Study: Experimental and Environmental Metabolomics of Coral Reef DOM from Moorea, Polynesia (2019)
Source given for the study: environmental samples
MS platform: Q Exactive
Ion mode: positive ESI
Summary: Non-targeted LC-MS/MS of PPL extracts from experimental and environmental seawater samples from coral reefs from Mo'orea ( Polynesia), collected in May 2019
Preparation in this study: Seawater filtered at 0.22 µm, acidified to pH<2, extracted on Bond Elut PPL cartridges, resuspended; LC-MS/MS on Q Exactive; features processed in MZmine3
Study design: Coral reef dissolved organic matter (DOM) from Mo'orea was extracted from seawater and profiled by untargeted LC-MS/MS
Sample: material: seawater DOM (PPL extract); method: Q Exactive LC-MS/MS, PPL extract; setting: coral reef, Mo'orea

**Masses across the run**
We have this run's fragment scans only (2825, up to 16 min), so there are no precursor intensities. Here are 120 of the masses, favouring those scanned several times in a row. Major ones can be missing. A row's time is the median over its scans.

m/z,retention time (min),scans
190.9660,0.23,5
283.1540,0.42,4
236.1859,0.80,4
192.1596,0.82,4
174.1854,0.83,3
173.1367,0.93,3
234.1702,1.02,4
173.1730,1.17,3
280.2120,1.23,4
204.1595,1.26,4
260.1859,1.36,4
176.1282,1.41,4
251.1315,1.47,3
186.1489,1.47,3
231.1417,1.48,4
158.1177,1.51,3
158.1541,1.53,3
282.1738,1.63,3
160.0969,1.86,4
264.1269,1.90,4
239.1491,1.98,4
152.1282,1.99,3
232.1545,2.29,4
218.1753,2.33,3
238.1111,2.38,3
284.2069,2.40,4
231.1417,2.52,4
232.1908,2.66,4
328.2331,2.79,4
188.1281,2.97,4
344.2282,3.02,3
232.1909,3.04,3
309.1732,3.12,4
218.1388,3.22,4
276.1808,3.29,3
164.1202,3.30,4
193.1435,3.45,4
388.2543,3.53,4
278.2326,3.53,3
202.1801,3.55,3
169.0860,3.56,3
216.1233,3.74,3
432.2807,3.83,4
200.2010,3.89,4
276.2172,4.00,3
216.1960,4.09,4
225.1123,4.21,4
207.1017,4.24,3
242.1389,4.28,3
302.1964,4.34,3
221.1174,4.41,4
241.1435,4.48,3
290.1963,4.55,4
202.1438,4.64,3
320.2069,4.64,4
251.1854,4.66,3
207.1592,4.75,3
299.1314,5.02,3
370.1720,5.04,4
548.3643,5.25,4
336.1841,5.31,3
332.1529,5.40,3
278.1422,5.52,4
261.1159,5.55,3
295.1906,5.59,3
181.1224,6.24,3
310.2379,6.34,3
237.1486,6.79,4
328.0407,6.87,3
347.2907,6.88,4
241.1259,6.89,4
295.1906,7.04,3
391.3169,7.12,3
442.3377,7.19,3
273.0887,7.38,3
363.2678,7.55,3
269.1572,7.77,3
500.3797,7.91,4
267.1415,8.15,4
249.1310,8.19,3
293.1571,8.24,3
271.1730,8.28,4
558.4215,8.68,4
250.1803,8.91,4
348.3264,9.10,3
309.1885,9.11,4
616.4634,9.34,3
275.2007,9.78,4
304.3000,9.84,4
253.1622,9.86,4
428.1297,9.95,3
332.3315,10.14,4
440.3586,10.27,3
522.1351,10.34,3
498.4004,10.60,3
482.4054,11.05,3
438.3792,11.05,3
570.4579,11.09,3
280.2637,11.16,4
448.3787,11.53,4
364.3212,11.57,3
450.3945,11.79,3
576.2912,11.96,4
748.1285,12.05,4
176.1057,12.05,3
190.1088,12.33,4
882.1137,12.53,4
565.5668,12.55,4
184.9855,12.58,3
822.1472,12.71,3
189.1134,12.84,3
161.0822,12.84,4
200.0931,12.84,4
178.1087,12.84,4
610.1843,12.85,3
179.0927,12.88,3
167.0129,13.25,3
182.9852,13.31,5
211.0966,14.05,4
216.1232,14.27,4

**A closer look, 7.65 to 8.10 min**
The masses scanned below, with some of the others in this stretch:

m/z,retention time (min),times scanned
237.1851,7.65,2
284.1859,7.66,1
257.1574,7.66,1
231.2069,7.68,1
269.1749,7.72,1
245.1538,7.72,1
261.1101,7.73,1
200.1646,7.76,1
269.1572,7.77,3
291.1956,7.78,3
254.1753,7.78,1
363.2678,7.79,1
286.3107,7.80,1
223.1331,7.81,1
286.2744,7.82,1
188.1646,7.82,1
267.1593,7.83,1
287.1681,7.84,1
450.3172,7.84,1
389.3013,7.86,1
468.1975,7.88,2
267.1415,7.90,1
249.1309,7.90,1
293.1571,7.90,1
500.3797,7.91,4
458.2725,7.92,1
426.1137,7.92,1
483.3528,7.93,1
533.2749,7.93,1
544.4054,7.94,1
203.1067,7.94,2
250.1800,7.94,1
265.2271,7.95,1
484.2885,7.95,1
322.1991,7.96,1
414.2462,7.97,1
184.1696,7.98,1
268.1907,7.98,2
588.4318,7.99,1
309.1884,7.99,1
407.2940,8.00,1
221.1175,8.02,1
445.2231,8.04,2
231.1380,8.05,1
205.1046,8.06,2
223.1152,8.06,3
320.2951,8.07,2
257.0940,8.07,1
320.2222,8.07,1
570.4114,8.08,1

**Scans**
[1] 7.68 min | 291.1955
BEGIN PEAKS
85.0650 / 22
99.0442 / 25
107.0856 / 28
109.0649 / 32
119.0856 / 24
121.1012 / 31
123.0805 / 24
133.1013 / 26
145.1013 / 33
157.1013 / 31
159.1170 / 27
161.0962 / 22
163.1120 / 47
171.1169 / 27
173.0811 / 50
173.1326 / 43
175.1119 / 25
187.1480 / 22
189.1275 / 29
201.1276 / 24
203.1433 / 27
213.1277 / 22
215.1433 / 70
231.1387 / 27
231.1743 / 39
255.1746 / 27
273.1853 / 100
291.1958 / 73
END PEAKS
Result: Ion C18H27O3+, likely [M+H]+ of C18H26O3; structure open. Estimated probability 0.83.
Peak assignments:
- 291.1958: precursor
- 273.1853: C18H25O2+ (H2O lost)
- 255.1746: C18H23O+ (2 H2O lost)
- 231.1743: C16H23O+ (C2H4O2 lost)
- 231.1387: C15H19O2+ (C3H8O lost)
- 215.1433: C15H19O+ (C3H8O2 lost)
- 213.1277: C15H17O+
- 203.1433: C14H19O+ (C4H8O2 lost)
- 201.1276: C14H17O+ (C4H10O2 lost)
- 189.1275: C13H17O+
- 187.1480: C14H19+
- 175.1119: C12H15O+
- 173.1326: C13H17+
- 171.1169: C13H15+
- 163.1120: C11H15O+
- 161.0962: C11H13O+
- 159.1170: C12H15+
- 157.1013: C12H13+
- 145.1013: C11H13+
- 133.1013: C10H13+
- 119.0856: C9H11+
- 109.0649: C7H9O+
- 107.0856: C8H11+
- 99.0442: C5H7O2+
- 85.0650: C5H9O+

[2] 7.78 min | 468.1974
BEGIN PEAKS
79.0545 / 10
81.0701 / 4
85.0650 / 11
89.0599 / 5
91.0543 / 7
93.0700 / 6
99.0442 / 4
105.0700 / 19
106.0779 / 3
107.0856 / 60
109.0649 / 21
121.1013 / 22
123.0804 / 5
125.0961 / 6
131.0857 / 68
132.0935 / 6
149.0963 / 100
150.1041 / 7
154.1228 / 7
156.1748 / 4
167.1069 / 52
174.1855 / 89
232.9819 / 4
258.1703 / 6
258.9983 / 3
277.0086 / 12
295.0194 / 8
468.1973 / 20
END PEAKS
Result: Low-mass fragments fit 174.1855 C10H24NO+, 167.1069 C10H15O2+, 154.1228 C9H16NO+, 149.0963 C10H13O+, 131.0857 C10H11+, 125.0961 C8H13O+, 109.0649 C7H9O+, 107.0856 C8H11+, 105.0700 C8H9+, 93.0700 C7H9+, 91.0543 C7H7+, 85.0650 C5H9O+, 79.0545 C6H7+. Ranked ion formulas (unconfirmed): C21H30N3O9+, score 0.17. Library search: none.

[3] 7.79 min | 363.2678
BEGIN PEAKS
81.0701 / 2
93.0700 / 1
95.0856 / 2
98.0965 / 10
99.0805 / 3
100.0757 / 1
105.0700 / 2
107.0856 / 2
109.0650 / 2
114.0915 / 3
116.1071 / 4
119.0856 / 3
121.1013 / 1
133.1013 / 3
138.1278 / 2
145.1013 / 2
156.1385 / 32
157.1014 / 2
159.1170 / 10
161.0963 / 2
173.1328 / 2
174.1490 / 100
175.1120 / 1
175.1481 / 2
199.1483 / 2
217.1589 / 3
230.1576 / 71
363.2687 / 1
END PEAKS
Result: Low-mass fragments fit 174.1490 C9H20NO2+, 159.1170 C12H15+, 156.1385 C9H18NO+, 98.0965 C6H12N+. Formula: undetermined. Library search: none.

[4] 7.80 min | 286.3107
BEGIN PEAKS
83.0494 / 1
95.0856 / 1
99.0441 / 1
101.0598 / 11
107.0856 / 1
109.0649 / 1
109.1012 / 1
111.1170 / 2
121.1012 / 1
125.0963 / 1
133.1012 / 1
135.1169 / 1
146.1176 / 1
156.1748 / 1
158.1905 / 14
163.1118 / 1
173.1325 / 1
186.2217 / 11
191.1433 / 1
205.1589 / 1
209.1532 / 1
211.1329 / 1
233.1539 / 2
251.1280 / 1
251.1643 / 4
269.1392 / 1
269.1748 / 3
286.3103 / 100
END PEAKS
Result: Best ion formula, uncertain: C18H40NO+. Estimated probability 0.83.
Peak assignments:
- 286.3103: precursor
- 186.2217: C12H28N+
- 158.1905: C10H24N+
- 156.1748: C10H22N+
- 111.1170: C8H15+
- 109.1012: C8H13+
- 95.0856: C7H11+

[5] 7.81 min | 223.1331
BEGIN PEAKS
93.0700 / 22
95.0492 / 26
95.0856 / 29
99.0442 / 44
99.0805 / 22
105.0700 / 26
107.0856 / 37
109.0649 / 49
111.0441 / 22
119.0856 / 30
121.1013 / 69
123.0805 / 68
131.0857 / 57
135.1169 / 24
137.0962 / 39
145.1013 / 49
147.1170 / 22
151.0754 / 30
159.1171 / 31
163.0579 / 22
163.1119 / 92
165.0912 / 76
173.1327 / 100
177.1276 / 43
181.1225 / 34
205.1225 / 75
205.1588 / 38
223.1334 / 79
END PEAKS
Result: Ion formula C13H19O3+; adduct and structure open. Estimated probability 1.00.
Chance of each structure for C13H18O3 [M+H]+:
- CC(=O)C=CC12OC1(C)C(=O)CCC2(C)C 0.09
- CC(=O)C=CC12OC1(C)CC(=O)CC2(C)C (in silico) 0.03
- not listed 0.88
Peak assignments:
- 223.1334: precursor
- 205.1225: C13H17O2+ (H2O lost)
- 181.1225: C11H17O2+ (C2H2O lost)
- 177.1276: C12H17O+ (CH2O2 lost)
- 165.0912: C10H13O2+ (C3H6O lost)
- 163.1119: C11H15O+ (C2H4O2 lost)
- 159.1171: C12H15+ (CH2O2 + H2O lost)
- 151.0754: C9H11O2+ (C4H8O lost)
- 147.1170: C11H15+ (C2H4O3 lost)
- 145.1013: C11H13+ (C2H6O3 lost)
- 137.0962: C9H13O+ (C4H6O2 lost)
- 135.1169: C10H15+ (C3H4O3 lost)
- 131.0857: C10H11+ (C3H8O3 lost)
- 119.0856: C9H11+
- 111.0441: C6H7O2+
- 109.0649: C7H9O+
- 107.0856: C8H11+
- 105.0700: C8H9+
- 99.0805: C6H11O+
- 99.0442: C5H7O2+
- 95.0856: C7H11+
- 95.0492: C6H7O+
- 93.0700: C7H9+

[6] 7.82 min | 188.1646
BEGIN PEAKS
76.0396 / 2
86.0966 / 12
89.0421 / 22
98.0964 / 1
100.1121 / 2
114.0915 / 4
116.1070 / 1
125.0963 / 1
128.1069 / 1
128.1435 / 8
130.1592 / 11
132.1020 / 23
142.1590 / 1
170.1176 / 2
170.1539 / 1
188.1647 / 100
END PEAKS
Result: Tentatively N,N-dibutyl-2-hydroxyacetamide, CCCCN(CCCC)C(=O)CO (C10H21NO2, [M+H]+). Estimated probability 0.56. Class: Carboxylic acids and derivatives.
Chance of each structure for C10H21NO2 [M+H]+:
- N,N-dibutyl-2-hydroxyacetamide, CCCCN(CCCC)C(=O)CO 0.56
- not listed 0.44
Peak assignments:
- 188.1647: precursor
- 142.1590: C9H20N+ (CH2O2 lost)
- 132.1020: C6H14NO2+ (C4H8 lost)
- 130.1592: C8H20N+ (C2H2O2 lost)
- 128.1435: C8H18N+ (C2H4O2 lost)
- 128.1069: C7H14NO+ (C3H8O lost)
- 114.0915: C6H12NO+ (C4H10O lost)
- 100.1121: C6H14N+ (C4H8O2 lost)
- 86.0966: C5H12N+
- 76.0396: C2H6NO2+

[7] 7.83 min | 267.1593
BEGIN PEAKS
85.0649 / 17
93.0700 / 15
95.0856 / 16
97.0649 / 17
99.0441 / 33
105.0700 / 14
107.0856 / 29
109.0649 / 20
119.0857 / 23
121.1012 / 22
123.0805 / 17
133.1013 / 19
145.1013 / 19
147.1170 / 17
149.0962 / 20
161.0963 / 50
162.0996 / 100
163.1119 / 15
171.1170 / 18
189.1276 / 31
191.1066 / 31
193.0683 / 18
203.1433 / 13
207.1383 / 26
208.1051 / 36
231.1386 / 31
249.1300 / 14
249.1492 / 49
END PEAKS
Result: Ion formula C15H23O4+; adduct and structure open. Estimated probability 1.00.
Peak assignments:
- 249.1492: C15H21O3+ (H2O lost)
- 231.1386: C15H19O2+ (2 H2O lost)
- 207.1383: C13H19O2+ (C2H4O2 lost)
- 203.1433: C14H19O+ (CH2O2 + H2O lost)
- 191.1066: C12H15O2+ (C3H8O2 lost)
- 189.1276: C13H17O+ (C2H6O3 lost)
- 171.1170: C13H15+
- 163.1119: C11H15O+
- 161.0963: C11H13O+
- 149.0962: C10H13O+
- 147.1170: C11H15+
- 145.1013: C11H13+
- 133.1013: C10H13+
- 119.0857: C9H11+
- 109.0649: C7H9O+
- 107.0856: C8H11+
- 105.0700: C8H9+
- 99.0441: C5H7O2+
- 97.0649: C6H9O+
- 95.0856: C7H11+
- 93.0700: C7H9+
- 85.0649: C5H9O+

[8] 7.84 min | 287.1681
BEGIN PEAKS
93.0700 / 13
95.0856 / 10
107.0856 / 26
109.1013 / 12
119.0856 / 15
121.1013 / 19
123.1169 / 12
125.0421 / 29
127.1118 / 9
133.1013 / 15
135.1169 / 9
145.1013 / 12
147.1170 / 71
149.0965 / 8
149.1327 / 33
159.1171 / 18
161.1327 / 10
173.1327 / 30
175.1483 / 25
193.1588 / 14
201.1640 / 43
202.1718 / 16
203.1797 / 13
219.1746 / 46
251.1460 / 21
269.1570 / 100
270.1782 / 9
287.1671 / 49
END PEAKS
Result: Best ion formula, uncertain: C15H27O3S+. Another ion of the same compound would help confirm this. Estimated probability 0.85.
Peak assignments:
- 287.1671: precursor
- 269.1570: C15H25O2S+ (H2O lost)
- 251.1460: C15H23OS+ (2 H2O lost)
- 219.1746: C15H23O+
- 203.1797: C15H23+
- 202.1718: C15H22+•
- 201.1640: C15H21+
- 193.1588: C13H21O+ (C2H6O2S lost)
- 175.1483: C13H19+
- 173.1327: C13H17+
- 161.1327: C12H17+
- 159.1171: C12H15+
- 149.1327: C11H17+
- 149.0965: C10H13O+
- 147.1170: C11H15+
- 145.1013: C11H13+
- 135.1169: C10H15+
- 133.1013: C10H13+
- 127.1118: C8H15O+
- 125.0421: C7H9S+
- 123.1169: C9H15+
- 119.0856: C9H11+
- 109.1013: C8H13+
- 107.0856: C8H11+
- 95.0856: C7H11+
- 93.0700: C7H9+

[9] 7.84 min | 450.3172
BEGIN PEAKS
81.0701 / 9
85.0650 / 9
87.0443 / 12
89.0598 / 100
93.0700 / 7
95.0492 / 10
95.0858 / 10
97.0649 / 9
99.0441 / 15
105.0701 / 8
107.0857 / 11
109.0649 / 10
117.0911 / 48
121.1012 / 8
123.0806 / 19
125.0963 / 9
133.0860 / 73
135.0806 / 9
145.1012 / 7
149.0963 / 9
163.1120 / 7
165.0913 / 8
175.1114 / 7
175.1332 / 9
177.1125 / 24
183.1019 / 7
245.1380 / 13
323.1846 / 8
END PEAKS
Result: Low-mass fragments fit 165.0913 C10H13O2+, 163.1120 C11H15O+, 149.0963 C10H13O+, 145.1012 C11H13+, 135.0806 C9H11O+, 133.0860 C6H13O3+, 125.0963 C8H13O+, 117.0911 C6H13O2+, 109.0649 C7H9O+, 107.0857 C8H11+, 105.0701 C8H9+, 99.0441 C5H7O2+, 97.0649 C6H9O+, 95.0858 C7H11+, 95.0492 C6H7O+, 93.0700 C7H9+, 89.0598 C4H9O2+, 87.0443 C4H7O2+, 85.0650 C5H9O+, 81.0701 C6H9+. Often a marker: 133.0860 (polyethylene glycol unit), 89.0598 (polyethylene glycol unit); isomers are possible. Ranked ion formulas (unconfirmed): C21H44N3O7+, score 0.12. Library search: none.

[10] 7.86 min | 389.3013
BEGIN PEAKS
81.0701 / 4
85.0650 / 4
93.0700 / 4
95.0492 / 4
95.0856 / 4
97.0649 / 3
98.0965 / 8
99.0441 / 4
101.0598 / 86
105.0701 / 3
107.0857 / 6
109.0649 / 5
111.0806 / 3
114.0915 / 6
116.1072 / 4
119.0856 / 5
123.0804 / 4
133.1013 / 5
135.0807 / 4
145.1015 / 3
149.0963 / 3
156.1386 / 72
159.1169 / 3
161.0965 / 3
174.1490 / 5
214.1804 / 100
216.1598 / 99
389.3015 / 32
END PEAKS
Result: Best ion formula, uncertain: C20H41N2O5+. Estimated probability 0.56.
Chance of each structure for C20H40N2O5 [M+H]+:
- CC(=O)CCCCCN(CCO)CCCN(CCO)CCCCCC(=O)O 0.18
- not listed 0.82
Peak assignments:
- 389.3015: precursor
- 216.1598: C11H22NO3+
- 214.1804: C12H24NO2+
- 174.1490: C9H20NO2+
- 156.1386: C9H18NO+
- 133.1013: C10H13+
- 119.0856: C9H11+
- 114.0915: C6H12NO+
- 109.0649: C7H9O+
- 107.0857: C8H11+
- 101.0598: C5H9O2+
- 99.0441: C5H7O2+
- 98.0965: C6H12N+
- 85.0650: C5H9O+
- 81.0701: C6H9+

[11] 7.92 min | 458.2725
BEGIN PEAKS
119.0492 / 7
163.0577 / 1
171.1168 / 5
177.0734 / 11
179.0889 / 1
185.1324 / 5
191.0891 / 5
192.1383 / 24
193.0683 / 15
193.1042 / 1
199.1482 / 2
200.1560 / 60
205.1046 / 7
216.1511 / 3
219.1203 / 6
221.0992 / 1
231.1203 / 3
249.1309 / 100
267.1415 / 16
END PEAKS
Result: Best ion formula, uncertain: C27H40NO3S+. Estimated probability 0.73.
Peak assignments:
- 267.1415: C15H23O2S+
- 249.1309: C15H21OS+
- 219.1203: C14H19S+
- 205.1046: C13H17S+
- 200.1560: C15H20+•
- 193.0683: C11H13OS+
- 192.1383: C12H18NO+
- 191.0891: C12H15S+
- 185.1324: C14H17+
- 177.0734: C11H13S+
- 171.1168: C13H15+
- 119.0492: C8H7O+

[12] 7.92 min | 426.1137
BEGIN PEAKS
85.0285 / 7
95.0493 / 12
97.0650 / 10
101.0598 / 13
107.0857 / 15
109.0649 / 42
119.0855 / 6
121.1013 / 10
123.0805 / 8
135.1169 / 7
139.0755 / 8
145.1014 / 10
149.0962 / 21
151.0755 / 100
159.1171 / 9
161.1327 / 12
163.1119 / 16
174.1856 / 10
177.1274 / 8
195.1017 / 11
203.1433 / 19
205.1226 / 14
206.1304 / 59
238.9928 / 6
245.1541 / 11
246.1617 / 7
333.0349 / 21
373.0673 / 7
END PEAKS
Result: Low-mass fragments fit 174.1856 C10H24NO+, 163.1119 C11H15O+, 161.1327 C12H17+, 159.1171 C12H15+, 151.0755 C9H11O2+, 149.0962 C10H13O+, 145.1014 C11H13+, 139.0755 C8H11O2+, 135.1169 C10H15+, 119.0855 C9H11+, 109.0649 C7H9O+, 107.0857 C8H11+, 101.0598 C5H9O2+, 97.0650 C6H9O+, 95.0493 C6H7O+, 85.0285 C4H5O2+. Ranked ion formulas (unconfirmed): C13H26NNaO11P+, score 0.16. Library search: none.

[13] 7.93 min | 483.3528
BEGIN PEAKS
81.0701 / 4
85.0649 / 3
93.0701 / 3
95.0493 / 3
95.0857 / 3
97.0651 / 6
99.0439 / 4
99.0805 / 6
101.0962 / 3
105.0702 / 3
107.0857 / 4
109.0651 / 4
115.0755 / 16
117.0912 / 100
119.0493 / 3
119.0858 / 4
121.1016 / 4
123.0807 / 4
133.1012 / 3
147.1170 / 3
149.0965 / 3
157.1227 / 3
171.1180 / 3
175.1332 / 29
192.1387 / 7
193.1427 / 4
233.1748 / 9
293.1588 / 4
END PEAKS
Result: Likely PPG (8), CC(O)COC(C)COC(C)COC(C)COC(C)COC(C)COC(C)COC(C)CO or a close isomer (C24H50O9, [M+H]+). Estimated probability 0.88. Class: Organooxygen compounds.
Chance of each structure for C24H50O9 [M+H]+:
- PPG (8), CC(O)COC(C)COC(C)COC(C)COC(C)COC(C)COC(C)COC(C)CO 0.32
- CC(O)COC(C)COC(C)COC(C)COCC(C)OCC(C)OCC(C)OCC(C)O 0.06
- not listed 0.62
Peak assignments:
- 233.1748: C12H25O4+
- 175.1332: C9H19O3+
- 119.0858: C9H11+
- 117.0912: C6H13O2+
- 115.0755: C6H11O2+
- 109.0651: C7H9O+
- 107.0857: C8H11+
- 99.0805: C6H11O+
- 99.0439: C5H7O2+
- 97.0651: C6H9O+

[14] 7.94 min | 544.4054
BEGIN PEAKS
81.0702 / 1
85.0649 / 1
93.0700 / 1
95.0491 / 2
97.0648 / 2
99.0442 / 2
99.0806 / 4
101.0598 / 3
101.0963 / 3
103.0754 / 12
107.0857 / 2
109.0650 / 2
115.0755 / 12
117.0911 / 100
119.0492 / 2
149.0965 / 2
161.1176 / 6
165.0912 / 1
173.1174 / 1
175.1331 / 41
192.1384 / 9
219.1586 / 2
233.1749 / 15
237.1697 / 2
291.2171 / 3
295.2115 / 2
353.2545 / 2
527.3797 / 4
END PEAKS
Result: Ion C26H58NO10+, likely [M+NH4]+ of C26H54O10; structure open. Estimated probability 0.97.
Chance of each structure for C26H54O10 [M+NH4]+:
- CC(O)COC(C)COC(C)COC(C)COC(C)COC(C)COC(C)COC(C)COCCO (in silico) 0.10
- CC(CO)OCC(C)OCC(C)OCC(C)OCC(C)OCC(C)OCC(C)OCC(C)OCCO (in silico) 0.05
- not listed 0.85
Peak assignments:
- 233.1749: C12H25O4+
- 192.1384: C12H18NO+
- 175.1331: C9H19O3+
- 161.1176: C8H17O3+
- 117.0911: C6H13O2+
- 115.0755: C6H11O2+
- 103.0754: C5H11O2+
- 99.0806: C6H11O+

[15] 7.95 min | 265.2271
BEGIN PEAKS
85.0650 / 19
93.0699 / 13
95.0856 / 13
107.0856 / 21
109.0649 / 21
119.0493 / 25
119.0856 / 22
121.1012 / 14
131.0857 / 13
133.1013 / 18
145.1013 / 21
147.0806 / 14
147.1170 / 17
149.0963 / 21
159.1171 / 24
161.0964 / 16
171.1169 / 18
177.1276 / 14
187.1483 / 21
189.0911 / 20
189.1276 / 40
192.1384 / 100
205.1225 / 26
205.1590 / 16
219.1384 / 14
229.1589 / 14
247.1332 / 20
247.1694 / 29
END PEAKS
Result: Low-mass fragments fit 149.0963 C10H13O+, 147.1170 C11H15+, 133.1013 C10H13+, 119.0856 C9H11+, 109.0649 C7H9O+, 107.0856 C8H11+, 95.0856 C7H11+, 93.0699 C7H9+, 85.0650 C5H9O+. Ranked ion formulas (unconfirmed): C16H29N2O+, score 0.09. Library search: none.

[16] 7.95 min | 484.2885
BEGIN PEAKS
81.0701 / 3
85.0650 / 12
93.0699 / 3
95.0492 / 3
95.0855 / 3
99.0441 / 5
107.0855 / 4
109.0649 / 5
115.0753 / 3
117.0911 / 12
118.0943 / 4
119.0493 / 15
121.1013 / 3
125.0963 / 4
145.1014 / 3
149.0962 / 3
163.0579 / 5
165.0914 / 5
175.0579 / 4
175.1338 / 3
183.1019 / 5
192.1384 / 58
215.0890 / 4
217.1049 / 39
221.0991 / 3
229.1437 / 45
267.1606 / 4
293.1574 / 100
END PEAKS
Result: Low-mass fragments fit 117.0911 C6H13O2+, 109.0649 C7H9O+, 85.0650 C5H9O+. Formula: undetermined. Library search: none.

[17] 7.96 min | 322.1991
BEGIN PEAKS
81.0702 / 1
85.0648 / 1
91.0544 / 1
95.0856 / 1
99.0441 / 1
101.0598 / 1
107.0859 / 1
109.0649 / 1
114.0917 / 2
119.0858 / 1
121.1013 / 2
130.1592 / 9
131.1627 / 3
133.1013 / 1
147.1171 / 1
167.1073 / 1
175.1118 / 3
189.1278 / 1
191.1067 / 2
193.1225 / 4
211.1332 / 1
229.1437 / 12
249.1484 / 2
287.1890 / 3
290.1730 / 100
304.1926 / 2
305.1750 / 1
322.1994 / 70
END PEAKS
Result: Best ion formula, uncertain: C16H29NNaO4+. Estimated probability 0.55.
Peak assignments:
- 322.1994: precursor
- 290.1730: C15H25NNaO3+ (CH4O lost)
- 229.1437: C12H21O4+ (C4H8NNa lost)
- 193.1225: C12H17O2+
- 130.1592: C8H20N+

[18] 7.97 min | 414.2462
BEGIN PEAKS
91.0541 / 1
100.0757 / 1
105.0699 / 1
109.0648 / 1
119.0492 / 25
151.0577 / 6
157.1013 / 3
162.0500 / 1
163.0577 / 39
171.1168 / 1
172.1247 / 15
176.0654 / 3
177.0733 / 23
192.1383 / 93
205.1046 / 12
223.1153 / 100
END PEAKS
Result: Ranked ion formulas (unconfirmed): C25H36NO2S+, score 0.90. Top candidate: [M+H]+ of C25H35NO2S. If C25H36NO2S+: assigned ions: 223.1153 C13H19OS+, 205.1046 C13H17S+, 192.1383 C12H18NO+, 177.0733 C11H13S+, 163.0577 C10H11S+, 151.0577 C9H11S+, 119.0492 C8H7O+. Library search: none.

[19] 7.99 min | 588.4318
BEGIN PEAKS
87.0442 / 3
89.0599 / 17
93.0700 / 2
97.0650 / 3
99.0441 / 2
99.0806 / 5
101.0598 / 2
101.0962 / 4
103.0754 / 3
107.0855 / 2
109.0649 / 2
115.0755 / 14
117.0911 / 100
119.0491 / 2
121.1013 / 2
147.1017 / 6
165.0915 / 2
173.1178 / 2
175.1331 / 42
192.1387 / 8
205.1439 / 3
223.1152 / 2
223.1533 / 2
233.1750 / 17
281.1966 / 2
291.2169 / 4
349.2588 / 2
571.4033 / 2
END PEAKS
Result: Ion C28H62NO11+, likely [M+NH4]+ of C28H58O11; structure open. This scan alone may not settle the call. Estimated probability 0.89.
Peak assignments:
- 233.1750: C12H25O4+
- 192.1387: C12H18NO+
- 175.1331: C9H19O3+
- 147.1017: C7H15O3+
- 117.0911: C6H13O2+
- 115.0755: C6H11O2+
- 101.0962: C6H13O+
- 99.0806: C6H11O+
- 89.0599: C4H9O2+

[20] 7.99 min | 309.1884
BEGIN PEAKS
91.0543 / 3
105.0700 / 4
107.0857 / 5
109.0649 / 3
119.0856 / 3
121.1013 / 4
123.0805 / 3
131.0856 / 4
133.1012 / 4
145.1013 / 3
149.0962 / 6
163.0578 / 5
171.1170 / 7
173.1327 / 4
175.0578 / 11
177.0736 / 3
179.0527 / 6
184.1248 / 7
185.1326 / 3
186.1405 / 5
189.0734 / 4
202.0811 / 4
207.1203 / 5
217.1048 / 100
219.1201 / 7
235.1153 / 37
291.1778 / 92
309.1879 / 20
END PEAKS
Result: Losses from the precursor: H2O to 291.1778. Low-mass fragments fit 149.0962 C10H13O+. Ranked ion formulas (unconfirmed): C18H29O2S+, score 0.13. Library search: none.

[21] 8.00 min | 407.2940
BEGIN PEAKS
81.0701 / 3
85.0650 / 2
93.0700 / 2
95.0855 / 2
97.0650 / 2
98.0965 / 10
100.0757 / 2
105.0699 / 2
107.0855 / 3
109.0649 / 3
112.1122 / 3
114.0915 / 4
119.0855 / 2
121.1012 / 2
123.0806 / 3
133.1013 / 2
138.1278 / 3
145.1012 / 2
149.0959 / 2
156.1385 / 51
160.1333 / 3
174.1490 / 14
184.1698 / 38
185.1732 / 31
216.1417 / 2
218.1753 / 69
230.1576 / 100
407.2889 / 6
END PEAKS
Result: Ranked ion formulas (unconfirmed): C20H43N2O4S+, score 0.53. If C20H43N2O4S+: assigned product ions: 230.1576 C12H24NOS+, 218.1753 C11H24NO3+, 184.1698 C11H22NO+, 174.1490 C9H20NO2+, 156.1385 C9H18NO+, 114.0915 C6H12NO+, 98.0965 C6H12N+. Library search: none.

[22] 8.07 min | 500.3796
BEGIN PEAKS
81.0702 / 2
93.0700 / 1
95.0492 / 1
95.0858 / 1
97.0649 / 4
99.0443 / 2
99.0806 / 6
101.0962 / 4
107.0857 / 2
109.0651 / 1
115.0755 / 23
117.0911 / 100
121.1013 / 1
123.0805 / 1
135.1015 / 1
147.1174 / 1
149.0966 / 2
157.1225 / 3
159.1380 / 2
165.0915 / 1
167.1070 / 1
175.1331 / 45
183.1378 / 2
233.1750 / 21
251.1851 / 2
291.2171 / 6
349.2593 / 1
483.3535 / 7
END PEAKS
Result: Elutes with scan 13, and the two masses fit one molecule, C24H50O9, as [M+H]+ there and [M+NH4]+ here. [M+NH4]+ of C24H50O9, probably PPG (8), CC(O)COC(C)COC(C)COC(C)COC(C)COC(C)COC(C)COC(C)CO. Estimated probability 0.77. Class: Organooxygen compounds.
Chance of each structure for C24H50O9 [M+NH4]+:
- PPG (8), CC(O)COC(C)COC(C)COC(C)COC(C)COC(C)COC(C)COC(C)CO 0.77
- OCCCOCCCOCCCOCCCOCCCOCCCOCCCOCCCO 0.05
- CC(O)COC(C)COC(C)COC(C)COCC(C)OCC(C)OCC(C)OCC(C)O 0.04
- not listed 0.14
Peak assignments:
- 483.3535: C24H51O9+ (NH3 lost)
- 233.1750: C12H25O4+
- 175.1331: C9H19O3+
- 117.0911: C6H13O2+
- 115.0755: C6H11O2+
- 101.0962: C6H13O+
- 99.0806: C6H11O+

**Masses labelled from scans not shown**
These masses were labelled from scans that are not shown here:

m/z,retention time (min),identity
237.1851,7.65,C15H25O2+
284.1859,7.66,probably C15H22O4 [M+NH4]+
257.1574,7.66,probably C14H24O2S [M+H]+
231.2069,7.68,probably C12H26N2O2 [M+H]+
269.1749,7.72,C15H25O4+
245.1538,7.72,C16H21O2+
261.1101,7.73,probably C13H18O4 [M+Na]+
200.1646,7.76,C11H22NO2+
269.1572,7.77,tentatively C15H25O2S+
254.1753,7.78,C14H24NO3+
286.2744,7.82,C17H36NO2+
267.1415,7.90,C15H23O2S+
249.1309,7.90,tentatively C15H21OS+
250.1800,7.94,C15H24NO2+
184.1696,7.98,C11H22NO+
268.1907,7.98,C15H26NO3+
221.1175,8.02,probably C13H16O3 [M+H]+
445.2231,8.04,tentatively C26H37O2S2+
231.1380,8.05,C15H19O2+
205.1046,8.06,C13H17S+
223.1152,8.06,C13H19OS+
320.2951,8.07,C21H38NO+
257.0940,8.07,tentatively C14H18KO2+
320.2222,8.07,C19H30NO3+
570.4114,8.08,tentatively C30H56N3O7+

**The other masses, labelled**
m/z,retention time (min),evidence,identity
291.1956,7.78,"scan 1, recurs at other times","probably C18H26O3 [M+H]+ (perhaps background, or a peak's tail)"
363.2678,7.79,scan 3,no label
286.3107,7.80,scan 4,tentatively C18H40NO+
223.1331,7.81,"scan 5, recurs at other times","C13H19O3+ (perhaps background, or a peak's tail)"
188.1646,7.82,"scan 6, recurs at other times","tentatively N,N-dibutyl-2-hydroxyacetamide, C10H21NO2 [M+H]+ (perhaps background, or a peak's tail)"
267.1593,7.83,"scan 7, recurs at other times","C15H23O4+ (perhaps background, or a peak's tail)"
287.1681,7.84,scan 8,tentatively C15H27O3S+
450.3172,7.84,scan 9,no label
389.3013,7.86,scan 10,tentatively C20H41N2O5+
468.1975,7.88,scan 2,no label
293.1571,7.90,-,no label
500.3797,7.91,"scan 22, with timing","probably [M+NH4]+ of the molecule that gives 483.3528 (likely PPG (8) or an isomer), usually a lab contaminant"
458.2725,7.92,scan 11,tentatively C27H40NO3S+
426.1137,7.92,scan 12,no label
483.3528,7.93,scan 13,"likely PPG (8) or an isomer, C24H50O9 [M+H]+, usually a lab contaminant"
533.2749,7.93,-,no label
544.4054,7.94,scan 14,"probably C26H54O10 [M+NH4]+, in a PEG-type series, so probably a contaminant"
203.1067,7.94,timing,probably [M+H-H2O]+ of the molecule that gives 221.1175 (C13H16O3)
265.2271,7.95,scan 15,no label
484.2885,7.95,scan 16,no label
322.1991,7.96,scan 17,tentatively C16H29NNaO4+
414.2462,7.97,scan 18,no label
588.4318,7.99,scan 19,"probably C28H58O11 [M+NH4]+, in a PEG-type series, so probably a contaminant"
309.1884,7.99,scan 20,no label
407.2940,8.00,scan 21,no label

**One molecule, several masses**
- At 7.93 min, 2 masses probably come from one molecule, likely PPG (8) or an isomer (C24H50O9), usually a lab contaminant: 483.3528 [M+H]+ and 500.3797 [M+NH4]+.
- At 8.02 min, 2 masses probably come from one molecule, C13H16O3: 221.1175 [M+H]+ and 203.1067 [M+H-H2O]+.